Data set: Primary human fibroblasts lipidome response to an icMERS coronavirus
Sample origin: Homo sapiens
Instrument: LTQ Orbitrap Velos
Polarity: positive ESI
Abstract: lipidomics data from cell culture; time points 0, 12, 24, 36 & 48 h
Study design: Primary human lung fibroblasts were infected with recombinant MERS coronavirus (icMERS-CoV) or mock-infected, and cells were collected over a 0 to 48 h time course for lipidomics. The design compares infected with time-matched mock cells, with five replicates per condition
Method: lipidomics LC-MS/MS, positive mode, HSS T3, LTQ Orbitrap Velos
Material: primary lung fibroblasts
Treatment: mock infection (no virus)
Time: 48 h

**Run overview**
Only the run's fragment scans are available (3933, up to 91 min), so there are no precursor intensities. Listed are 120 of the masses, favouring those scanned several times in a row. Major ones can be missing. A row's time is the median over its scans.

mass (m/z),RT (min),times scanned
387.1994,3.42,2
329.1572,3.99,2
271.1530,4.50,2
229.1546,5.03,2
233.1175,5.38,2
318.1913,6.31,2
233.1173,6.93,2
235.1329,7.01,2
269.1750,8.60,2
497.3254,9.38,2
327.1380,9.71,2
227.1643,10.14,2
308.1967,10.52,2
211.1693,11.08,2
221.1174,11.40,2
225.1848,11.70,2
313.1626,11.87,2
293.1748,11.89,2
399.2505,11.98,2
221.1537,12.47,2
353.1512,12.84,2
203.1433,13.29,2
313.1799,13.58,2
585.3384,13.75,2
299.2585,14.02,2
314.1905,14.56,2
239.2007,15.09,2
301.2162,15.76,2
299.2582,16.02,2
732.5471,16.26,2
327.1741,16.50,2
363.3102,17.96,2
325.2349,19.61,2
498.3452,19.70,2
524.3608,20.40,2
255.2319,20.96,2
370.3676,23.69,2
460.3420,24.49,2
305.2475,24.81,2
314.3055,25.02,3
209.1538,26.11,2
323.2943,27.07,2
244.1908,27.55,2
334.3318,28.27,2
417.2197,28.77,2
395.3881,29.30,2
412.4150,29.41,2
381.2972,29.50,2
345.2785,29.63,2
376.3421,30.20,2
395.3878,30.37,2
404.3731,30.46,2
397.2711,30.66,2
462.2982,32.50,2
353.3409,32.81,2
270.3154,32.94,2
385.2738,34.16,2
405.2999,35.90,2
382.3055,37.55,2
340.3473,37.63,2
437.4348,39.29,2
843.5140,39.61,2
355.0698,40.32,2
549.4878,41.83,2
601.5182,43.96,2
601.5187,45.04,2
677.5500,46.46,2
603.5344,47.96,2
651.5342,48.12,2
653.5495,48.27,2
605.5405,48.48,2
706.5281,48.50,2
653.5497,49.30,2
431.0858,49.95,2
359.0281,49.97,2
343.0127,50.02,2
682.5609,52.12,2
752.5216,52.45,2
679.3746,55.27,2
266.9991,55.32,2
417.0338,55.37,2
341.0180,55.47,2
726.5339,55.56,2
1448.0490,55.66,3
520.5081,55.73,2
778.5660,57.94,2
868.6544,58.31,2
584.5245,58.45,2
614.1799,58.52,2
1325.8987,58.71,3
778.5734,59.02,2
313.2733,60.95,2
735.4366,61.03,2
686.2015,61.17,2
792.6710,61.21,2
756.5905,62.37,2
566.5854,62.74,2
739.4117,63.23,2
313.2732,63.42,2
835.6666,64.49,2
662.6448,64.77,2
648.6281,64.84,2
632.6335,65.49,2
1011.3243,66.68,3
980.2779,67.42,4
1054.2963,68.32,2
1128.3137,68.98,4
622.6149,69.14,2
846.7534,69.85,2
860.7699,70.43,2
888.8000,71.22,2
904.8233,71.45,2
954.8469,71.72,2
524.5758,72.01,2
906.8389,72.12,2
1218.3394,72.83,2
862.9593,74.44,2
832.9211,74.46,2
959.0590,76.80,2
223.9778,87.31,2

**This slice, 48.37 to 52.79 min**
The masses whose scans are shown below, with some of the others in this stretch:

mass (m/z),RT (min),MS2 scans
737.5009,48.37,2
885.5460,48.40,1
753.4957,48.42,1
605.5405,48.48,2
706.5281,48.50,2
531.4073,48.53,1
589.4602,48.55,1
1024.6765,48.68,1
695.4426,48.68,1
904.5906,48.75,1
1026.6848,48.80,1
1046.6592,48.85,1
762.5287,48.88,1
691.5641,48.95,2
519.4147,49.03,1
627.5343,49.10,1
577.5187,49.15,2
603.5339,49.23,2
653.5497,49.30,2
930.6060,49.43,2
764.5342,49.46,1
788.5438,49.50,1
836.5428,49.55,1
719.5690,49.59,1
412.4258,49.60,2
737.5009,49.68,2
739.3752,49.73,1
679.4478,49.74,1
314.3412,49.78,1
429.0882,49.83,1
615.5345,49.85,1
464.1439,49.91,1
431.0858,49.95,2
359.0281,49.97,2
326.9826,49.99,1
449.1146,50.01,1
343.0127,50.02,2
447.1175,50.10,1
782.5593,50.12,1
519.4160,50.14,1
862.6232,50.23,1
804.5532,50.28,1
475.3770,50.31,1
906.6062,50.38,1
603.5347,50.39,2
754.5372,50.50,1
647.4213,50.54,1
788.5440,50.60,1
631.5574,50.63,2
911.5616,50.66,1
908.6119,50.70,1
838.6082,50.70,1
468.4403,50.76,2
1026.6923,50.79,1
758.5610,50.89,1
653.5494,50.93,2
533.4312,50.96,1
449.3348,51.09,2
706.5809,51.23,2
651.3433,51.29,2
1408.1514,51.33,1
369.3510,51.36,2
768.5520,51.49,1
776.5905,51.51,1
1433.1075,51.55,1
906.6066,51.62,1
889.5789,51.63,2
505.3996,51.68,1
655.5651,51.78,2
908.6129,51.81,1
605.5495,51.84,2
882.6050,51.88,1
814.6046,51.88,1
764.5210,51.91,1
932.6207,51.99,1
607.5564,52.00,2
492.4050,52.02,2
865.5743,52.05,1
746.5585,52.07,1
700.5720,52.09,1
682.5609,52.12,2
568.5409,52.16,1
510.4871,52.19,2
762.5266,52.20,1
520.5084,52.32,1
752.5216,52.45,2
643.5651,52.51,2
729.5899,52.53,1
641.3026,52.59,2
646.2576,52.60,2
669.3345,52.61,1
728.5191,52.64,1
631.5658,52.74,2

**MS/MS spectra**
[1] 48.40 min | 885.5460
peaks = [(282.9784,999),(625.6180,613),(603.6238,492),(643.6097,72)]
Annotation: Ion formula probably C45H83NaO13P+. A better scan would help confirm this.

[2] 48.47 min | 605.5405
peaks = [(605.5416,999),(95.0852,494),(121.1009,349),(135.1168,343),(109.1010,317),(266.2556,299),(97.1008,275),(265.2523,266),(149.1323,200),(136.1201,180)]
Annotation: Tentative formulas, best first: C41H69N2O+, score 0.13. Low-mass fragments fit 149.1323 C11H17+, 135.1168 C10H15+, 121.1009 C9H13+, 109.1010 C8H13+, 97.1008 C7H13+, 95.0852 C7H11+.

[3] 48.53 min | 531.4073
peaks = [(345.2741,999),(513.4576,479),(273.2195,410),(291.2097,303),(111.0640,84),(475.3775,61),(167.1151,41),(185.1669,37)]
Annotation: Ion formula probably C30H59O5S+. A better scan would help confirm this. Much of the strong signal is not assigned to this ion.

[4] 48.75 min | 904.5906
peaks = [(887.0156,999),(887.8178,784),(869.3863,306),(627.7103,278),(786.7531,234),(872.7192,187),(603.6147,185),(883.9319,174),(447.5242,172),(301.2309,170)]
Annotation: Ion formula probably C47H87NO13P+. Much of the strong signal is not assigned to this ion.

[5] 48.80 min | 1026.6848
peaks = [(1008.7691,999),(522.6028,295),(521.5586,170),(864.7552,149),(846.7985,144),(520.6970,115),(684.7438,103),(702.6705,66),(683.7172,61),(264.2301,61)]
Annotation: Ion formula probably C52H98NO18+. What was isolated is the M+2 isotope of that ion.

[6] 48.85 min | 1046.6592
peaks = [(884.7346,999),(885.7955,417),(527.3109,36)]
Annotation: Ion formula probably C52H97NNaO18+. This ion alone may not settle the call.

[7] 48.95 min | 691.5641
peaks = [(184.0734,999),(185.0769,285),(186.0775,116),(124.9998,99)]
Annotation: A weak lead: PE-Cer 36:1;O2, C38H77N2O6P, [M+H]+. What was isolated is the M+2 isotope of that ion. Confidence 0.54.

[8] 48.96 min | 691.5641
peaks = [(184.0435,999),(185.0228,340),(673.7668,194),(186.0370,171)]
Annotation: A weak lead: PE-Cer 36:1;O2, C38H77N2O6P, [M+H]+. What was isolated is the M+2 isotope of that ion. Confidence 0.52.

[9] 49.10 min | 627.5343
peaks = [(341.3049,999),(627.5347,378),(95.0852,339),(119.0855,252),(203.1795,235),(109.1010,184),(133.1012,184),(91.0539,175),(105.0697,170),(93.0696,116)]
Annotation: Ion formula probably C41H71O4+.
Peak formulas, by exact mass: 91.0539 C7H7+ | 93.0696 C7H9+ | 95.0852 C7H11+ | 105.0697 C8H9+ | 109.1010 C8H13+ | 119.0855 C9H11+ | 133.1012 C10H13+ | 203.1795 C15H23+ | 341.3049 C21H41O3+ | 627.5347 precursor

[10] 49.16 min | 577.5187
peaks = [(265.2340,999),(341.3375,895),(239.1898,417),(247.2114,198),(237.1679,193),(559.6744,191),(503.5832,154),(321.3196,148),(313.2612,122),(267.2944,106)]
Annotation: Ion formula C37H69O4+; adduct and structure open. A better scan would help confirm this. Much of the strong signal is not assigned to this ion.

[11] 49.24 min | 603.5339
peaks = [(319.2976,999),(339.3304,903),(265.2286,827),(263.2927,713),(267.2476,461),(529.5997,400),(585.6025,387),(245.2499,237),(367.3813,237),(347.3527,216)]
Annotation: Ion formula probably C39H71O4+. Much of the strong signal is not assigned to this ion.

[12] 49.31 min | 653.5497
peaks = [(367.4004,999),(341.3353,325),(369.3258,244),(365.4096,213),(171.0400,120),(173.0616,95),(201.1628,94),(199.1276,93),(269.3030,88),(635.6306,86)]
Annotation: Ion formula C43H73O4+; adduct and structure open. A better scan would help confirm this. Much of the strong signal is not assigned to this ion.

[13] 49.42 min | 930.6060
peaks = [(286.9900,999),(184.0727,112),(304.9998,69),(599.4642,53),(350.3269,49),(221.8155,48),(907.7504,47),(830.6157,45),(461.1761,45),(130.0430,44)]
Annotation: A weak lead: PI 40:5, C49H85O13P, [M+NH4]+. Confidence 0.52.
Peak formulas, by exact mass: 184.0727 C5H15NO4P+ | 830.6157 C49H84NO9+

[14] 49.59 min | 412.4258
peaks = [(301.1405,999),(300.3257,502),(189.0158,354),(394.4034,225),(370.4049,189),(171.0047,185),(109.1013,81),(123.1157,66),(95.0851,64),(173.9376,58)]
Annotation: Low-mass fragments fit 109.1013 C8H13+, 95.0851 C7H11+.

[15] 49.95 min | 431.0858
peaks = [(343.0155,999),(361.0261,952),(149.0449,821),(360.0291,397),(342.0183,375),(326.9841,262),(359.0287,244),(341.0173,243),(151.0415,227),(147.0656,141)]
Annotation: Likely metal adduct ion. Confidence 0.54.

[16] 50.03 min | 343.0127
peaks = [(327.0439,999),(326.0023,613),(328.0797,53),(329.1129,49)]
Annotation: Likely inorganic or metal-containing ion. A better scan would help confirm this. Confidence 0.77.

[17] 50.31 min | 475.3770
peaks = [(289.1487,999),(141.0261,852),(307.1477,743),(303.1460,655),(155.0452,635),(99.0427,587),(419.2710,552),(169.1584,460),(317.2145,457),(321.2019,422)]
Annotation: Ion formula C30H51O4+; adduct and structure open. A better scan would help confirm this. Much of the strong signal is not assigned to this ion.

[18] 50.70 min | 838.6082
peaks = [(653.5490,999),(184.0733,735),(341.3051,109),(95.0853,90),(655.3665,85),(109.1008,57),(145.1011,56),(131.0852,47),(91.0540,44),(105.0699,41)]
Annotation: Low-mass fragments fit 145.1011 C11H13+, 109.1008 C8H13+, 95.0853 C7H11+.

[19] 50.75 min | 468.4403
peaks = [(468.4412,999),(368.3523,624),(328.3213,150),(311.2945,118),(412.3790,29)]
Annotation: [M+H]+ of C29H57NO3; a weak lead is CCCCCCCCCCCCCCCCCC(=O)OCCN1C(C)(C)CC(O)CC1(C)C or something close to it. Confidence 0.58. Likely class: Fatty Acyls.
Peak formulas, by exact mass: 311.2945 C20H39O2+ | 328.3213 C20H42NO2+ | 368.3523 C23H46NO2+ | 412.3790 C25H50NO3+ loss of C4H8 | 468.4412 precursor

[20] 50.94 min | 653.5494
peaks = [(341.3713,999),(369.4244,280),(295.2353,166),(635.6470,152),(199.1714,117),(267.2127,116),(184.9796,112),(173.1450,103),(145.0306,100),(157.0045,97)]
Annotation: Ion formula C43H73O4+; adduct and structure open. A better scan would help confirm this. Much of the strong signal is not assigned to this ion.

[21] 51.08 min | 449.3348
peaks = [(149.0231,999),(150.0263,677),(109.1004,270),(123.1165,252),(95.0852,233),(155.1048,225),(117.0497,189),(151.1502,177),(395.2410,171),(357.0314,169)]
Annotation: Low-mass fragments fit 123.1165 C9H15+, 109.1004 C8H13+, 95.0852 C7H11+.

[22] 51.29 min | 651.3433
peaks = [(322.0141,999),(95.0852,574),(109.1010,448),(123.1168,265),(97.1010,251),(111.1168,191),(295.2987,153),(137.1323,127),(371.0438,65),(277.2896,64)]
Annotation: Low-mass fragments fit 137.1323 C10H17+, 123.1168 C9H15+, 111.1168 C8H15+, 109.1010 C8H13+, 97.1010 C7H13+, 95.0852 C7H11+.

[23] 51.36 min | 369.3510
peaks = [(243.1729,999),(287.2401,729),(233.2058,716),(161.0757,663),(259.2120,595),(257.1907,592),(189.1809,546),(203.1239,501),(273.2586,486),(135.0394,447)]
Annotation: Ion formula C27H45+; adduct and structure open. A better scan would help confirm this.

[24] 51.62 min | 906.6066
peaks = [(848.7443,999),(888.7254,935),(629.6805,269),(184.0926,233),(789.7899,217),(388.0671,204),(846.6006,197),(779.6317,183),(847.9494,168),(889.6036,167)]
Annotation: Ion formula probably C47H89NO13P+. This ion alone may not settle the call. Much of the strong signal is not assigned to this ion.

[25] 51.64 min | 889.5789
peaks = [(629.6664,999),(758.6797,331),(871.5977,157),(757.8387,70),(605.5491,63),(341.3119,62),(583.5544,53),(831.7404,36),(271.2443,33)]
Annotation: Ion formula probably C47H86O13P+. This ion alone may not settle the call. Much of the strong signal is not assigned to this ion.

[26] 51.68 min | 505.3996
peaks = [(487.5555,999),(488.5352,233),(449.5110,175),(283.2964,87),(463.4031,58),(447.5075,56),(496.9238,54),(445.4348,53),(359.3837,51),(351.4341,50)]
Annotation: Ion formula probably C30H53N2O4+. A better scan would help confirm this. Much of the strong signal is not assigned to this ion.

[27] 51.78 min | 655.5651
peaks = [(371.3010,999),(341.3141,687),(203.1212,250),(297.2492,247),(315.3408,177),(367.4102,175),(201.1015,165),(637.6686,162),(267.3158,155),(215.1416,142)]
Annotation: Ion formula C43H75O4+; adduct and structure open. A better scan would help confirm this. Much of the strong signal is not assigned to this ion.

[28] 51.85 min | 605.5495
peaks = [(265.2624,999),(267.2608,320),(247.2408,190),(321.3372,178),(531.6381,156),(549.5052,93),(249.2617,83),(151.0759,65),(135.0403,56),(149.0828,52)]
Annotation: Ion formula probably C39H73O4+.

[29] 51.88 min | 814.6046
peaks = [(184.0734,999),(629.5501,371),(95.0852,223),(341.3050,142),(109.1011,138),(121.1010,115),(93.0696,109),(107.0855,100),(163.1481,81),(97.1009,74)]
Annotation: Low-mass fragments fit 163.1481 C12H19+, 121.1010 C9H13+, 109.1011 C8H13+, 107.0855 C8H11+, 97.1009 C7H13+, 95.0852 C7H11+, 93.0696 C7H9+.

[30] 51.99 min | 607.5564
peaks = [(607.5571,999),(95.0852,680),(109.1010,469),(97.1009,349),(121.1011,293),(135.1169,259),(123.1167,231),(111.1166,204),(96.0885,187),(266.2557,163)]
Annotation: Tentative formulas, best first: C41H71N2O+, score 0.15. Low-mass fragments fit 135.1169 C10H15+, 123.1167 C9H15+, 121.1011 C9H13+, 111.1166 C8H15+, 109.1010 C8H13+, 97.1009 C7H13+, 95.0852 C7H11+.

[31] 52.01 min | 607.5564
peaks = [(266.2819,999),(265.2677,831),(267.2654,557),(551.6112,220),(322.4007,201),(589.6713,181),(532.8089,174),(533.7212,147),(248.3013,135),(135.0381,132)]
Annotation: Ion formula probably C39H73O4+. What was isolated is the M+2 isotope of that ion.

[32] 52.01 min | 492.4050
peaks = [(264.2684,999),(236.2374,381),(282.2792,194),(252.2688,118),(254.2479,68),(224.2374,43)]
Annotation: Ion formula probably C30H54NO4+. Confidence 0.57.
Peak formulas, by exact mass: 224.2374 C15H30N+ | 236.2374 C16H30N+ | 252.2688 C17H34N+ | 254.2479 C16H32NO+ | 264.2684 C18H34N+ | 282.2792 C18H36NO+

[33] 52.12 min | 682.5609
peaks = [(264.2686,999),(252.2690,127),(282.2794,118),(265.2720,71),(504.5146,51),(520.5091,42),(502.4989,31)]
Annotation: A weak lead: HexCer 34:1;O2, C40H77NO8, [M+H-H2O]+. Confidence 0.53.
Peak formulas, by exact mass: 252.2690 C17H34N+ | 264.2686 C18H34N+ | 282.2794 C18H36NO+ | 504.5146 C34H66NO+ | 520.5091 C34H66NO2+

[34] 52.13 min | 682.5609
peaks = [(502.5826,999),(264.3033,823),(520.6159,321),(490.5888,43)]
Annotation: Ion formula C40H76NO7+; adduct and structure open. A better scan would help confirm this. Much of the strong signal is not assigned to this ion.

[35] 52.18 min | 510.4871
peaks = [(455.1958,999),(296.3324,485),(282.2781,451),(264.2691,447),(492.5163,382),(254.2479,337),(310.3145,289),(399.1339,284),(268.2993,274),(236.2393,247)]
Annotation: Level 3: Cer 18:1;O2/14:0 | C32H63NO3 | [M+H]+.
Peak formulas, by exact mass: 254.2479 C16H32NO+ | 264.2691 C18H34N+ | 268.2993 C18H38N+ | 282.2781 C18H36NO+ | 296.3324 C20H42N+

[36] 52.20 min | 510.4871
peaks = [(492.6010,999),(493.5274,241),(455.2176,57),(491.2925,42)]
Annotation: Ion formula probably C32H64NO3+. A better scan would help confirm this. Much of the strong signal is not assigned to this ion.

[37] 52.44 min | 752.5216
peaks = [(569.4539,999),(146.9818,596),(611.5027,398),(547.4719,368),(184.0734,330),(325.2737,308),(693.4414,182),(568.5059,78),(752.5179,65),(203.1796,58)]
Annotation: Ion formula probably C40H76NNaO8P+. Confidence 0.54.
Peak formulas, by exact mass: 146.9818 C2H5NaO4P+ | 203.1796 C15H23+ | 325.2737 C20H37O3+ | 752.5179 precursor

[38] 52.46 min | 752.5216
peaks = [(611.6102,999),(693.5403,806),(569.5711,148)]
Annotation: Ion formula probably C42H75NO8P+. A better scan would help confirm this. Much of the strong signal is not assigned to this ion.

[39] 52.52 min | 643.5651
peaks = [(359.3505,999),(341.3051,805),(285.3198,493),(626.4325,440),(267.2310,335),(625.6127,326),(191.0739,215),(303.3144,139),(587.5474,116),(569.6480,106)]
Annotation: Ion formula probably C42H75O4+. Confidence 0.61.
Peak formulas, by exact mass: 267.2310 C17H31O2+ | 341.3051 C21H41O3+ | 359.3505 C22H47O3+

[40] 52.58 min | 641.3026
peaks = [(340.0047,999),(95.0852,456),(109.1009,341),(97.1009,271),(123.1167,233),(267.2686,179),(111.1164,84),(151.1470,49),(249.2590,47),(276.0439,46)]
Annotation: Low-mass fragments fit 123.1167 C9H15+, 111.1164 C8H15+, 109.1009 C8H13+, 97.1009 C7H13+, 95.0852 C7H11+.

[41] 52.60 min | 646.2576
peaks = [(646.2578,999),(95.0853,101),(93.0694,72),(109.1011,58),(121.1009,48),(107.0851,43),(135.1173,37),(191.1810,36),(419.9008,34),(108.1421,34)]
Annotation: Low-mass fragments fit 135.1173 C10H15+, 121.1009 C9H13+, 109.1011 C8H13+, 107.0851 C8H11+, 95.0853 C7H11+, 93.0694 C7H9+.

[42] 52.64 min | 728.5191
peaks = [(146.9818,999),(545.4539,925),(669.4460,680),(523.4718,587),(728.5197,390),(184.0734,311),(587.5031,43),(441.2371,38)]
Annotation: Likely formula C38H76NO8P ([M+Na]+, ion C38H76NNaO8P+). Confidence 0.90. Likely class: Glycerophospholipids.
Peak formulas, by exact mass: 146.9818 C2H5NaO4P+ | 669.4460 C35H67NaO8P+ loss of C3H9N | 728.5197 precursor

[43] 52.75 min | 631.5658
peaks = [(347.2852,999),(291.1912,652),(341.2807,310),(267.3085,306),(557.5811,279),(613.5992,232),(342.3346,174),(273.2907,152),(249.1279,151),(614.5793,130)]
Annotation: Ion formula C41H75O4+; adduct and structure open. A better scan would help confirm this.

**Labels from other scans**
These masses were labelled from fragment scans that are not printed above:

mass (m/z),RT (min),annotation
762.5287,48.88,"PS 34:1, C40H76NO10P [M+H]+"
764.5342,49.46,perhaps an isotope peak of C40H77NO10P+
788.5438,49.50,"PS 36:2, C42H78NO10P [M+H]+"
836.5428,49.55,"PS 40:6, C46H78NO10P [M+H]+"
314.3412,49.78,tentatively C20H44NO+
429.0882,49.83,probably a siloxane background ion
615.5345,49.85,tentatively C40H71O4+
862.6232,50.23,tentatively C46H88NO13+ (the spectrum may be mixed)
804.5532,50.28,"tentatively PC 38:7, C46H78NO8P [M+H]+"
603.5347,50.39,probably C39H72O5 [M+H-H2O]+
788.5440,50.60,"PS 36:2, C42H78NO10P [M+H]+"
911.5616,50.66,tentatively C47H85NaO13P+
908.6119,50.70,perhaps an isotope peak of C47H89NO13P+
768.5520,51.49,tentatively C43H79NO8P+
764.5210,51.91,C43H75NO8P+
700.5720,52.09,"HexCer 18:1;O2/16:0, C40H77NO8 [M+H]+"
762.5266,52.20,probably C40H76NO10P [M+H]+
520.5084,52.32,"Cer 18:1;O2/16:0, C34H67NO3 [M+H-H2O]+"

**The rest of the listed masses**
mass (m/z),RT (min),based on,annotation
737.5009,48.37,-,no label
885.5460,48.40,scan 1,tentatively C45H83NaO13P+
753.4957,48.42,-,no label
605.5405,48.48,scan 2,no label
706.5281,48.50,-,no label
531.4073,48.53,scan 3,tentatively C30H59O5S+ (the spectrum may be mixed)
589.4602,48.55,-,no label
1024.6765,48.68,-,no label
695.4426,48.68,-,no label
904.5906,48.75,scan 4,tentatively C47H87NO13P+ (the spectrum may be mixed)
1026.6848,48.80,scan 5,perhaps an isotope peak of C52H98NO18+
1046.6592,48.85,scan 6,tentatively C52H97NNaO18+
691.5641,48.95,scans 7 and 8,perhaps an isotope peak of C38H78N2O6P+
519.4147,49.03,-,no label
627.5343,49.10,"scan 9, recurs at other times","tentatively C41H71O4+ (perhaps background, or a peak's tail)"
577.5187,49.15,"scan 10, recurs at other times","probably C37H69O4+ (the spectrum may be mixed) (perhaps background, or a peak's tail)"
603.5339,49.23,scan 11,tentatively C39H71O4+ (the spectrum may be mixed)
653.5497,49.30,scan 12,probably C43H73O4+ (the spectrum may be mixed)
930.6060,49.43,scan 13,"tentatively PI 40:5, C49H85O13P [M+NH4]+"
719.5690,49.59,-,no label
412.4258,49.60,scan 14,no label
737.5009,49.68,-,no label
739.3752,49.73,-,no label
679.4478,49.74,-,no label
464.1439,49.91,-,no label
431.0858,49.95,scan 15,probably a metal adduct ion
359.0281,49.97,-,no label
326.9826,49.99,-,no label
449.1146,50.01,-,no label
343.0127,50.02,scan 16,probably an inorganic or metal-containing ion
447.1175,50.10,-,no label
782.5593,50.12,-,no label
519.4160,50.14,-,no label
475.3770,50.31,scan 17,probably C30H51O4+ (the spectrum may be mixed)
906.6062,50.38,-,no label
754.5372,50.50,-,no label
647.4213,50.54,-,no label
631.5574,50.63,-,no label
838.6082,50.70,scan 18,no label
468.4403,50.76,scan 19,"tentatively CCCCCCCCCCCCCCCCCC(=O)OCCN1C(C)(C)CC(O)CC1(C)C or an isomer, C29H57NO3 [M+H]+, usually a lab contaminant"
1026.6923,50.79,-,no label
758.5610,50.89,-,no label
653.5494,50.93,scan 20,probably C43H73O4+ (the spectrum may be mixed)
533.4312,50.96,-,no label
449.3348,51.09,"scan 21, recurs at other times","no label (perhaps background, or a peak's tail)"
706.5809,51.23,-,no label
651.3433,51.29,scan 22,no label
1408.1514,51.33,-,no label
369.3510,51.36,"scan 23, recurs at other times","probably C27H45+ (perhaps background, or a peak's tail)"
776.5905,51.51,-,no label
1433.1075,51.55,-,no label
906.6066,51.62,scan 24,tentatively C47H89NO13P+ (the spectrum may be mixed)
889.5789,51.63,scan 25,tentatively C47H86O13P+ (the spectrum may be mixed)
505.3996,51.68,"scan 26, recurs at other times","tentatively C30H53N2O4+ (the spectrum may be mixed) (perhaps background, or a peak's tail)"
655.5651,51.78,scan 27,probably C43H75O4+ (the spectrum may be mixed)
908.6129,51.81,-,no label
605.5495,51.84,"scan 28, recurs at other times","tentatively C39H73O4+ (perhaps background, or a peak's tail)"
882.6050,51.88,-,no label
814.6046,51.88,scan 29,no label
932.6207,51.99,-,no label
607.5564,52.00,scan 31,perhaps an isotope peak of C39H73O4+
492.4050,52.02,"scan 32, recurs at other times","tentatively C30H54NO4+ (perhaps background, or a peak's tail)"
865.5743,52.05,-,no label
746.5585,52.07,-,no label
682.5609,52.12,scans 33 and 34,"tentatively HexCer 34:1;O2, C40H77NO8 [M+H-H2O]+"
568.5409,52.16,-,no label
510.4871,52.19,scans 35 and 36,"Cer 18:1;O2/14:0, C32H63NO3 [M+H]+"
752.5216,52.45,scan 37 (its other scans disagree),tentatively C40H76NNaO8P+
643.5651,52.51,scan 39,tentatively C42H75O4+
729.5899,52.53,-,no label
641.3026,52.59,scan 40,no label
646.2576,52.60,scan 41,no label
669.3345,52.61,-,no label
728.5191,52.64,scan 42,probably C38H76NO8P [M+Na]+
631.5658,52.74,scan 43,probably C41H75O4+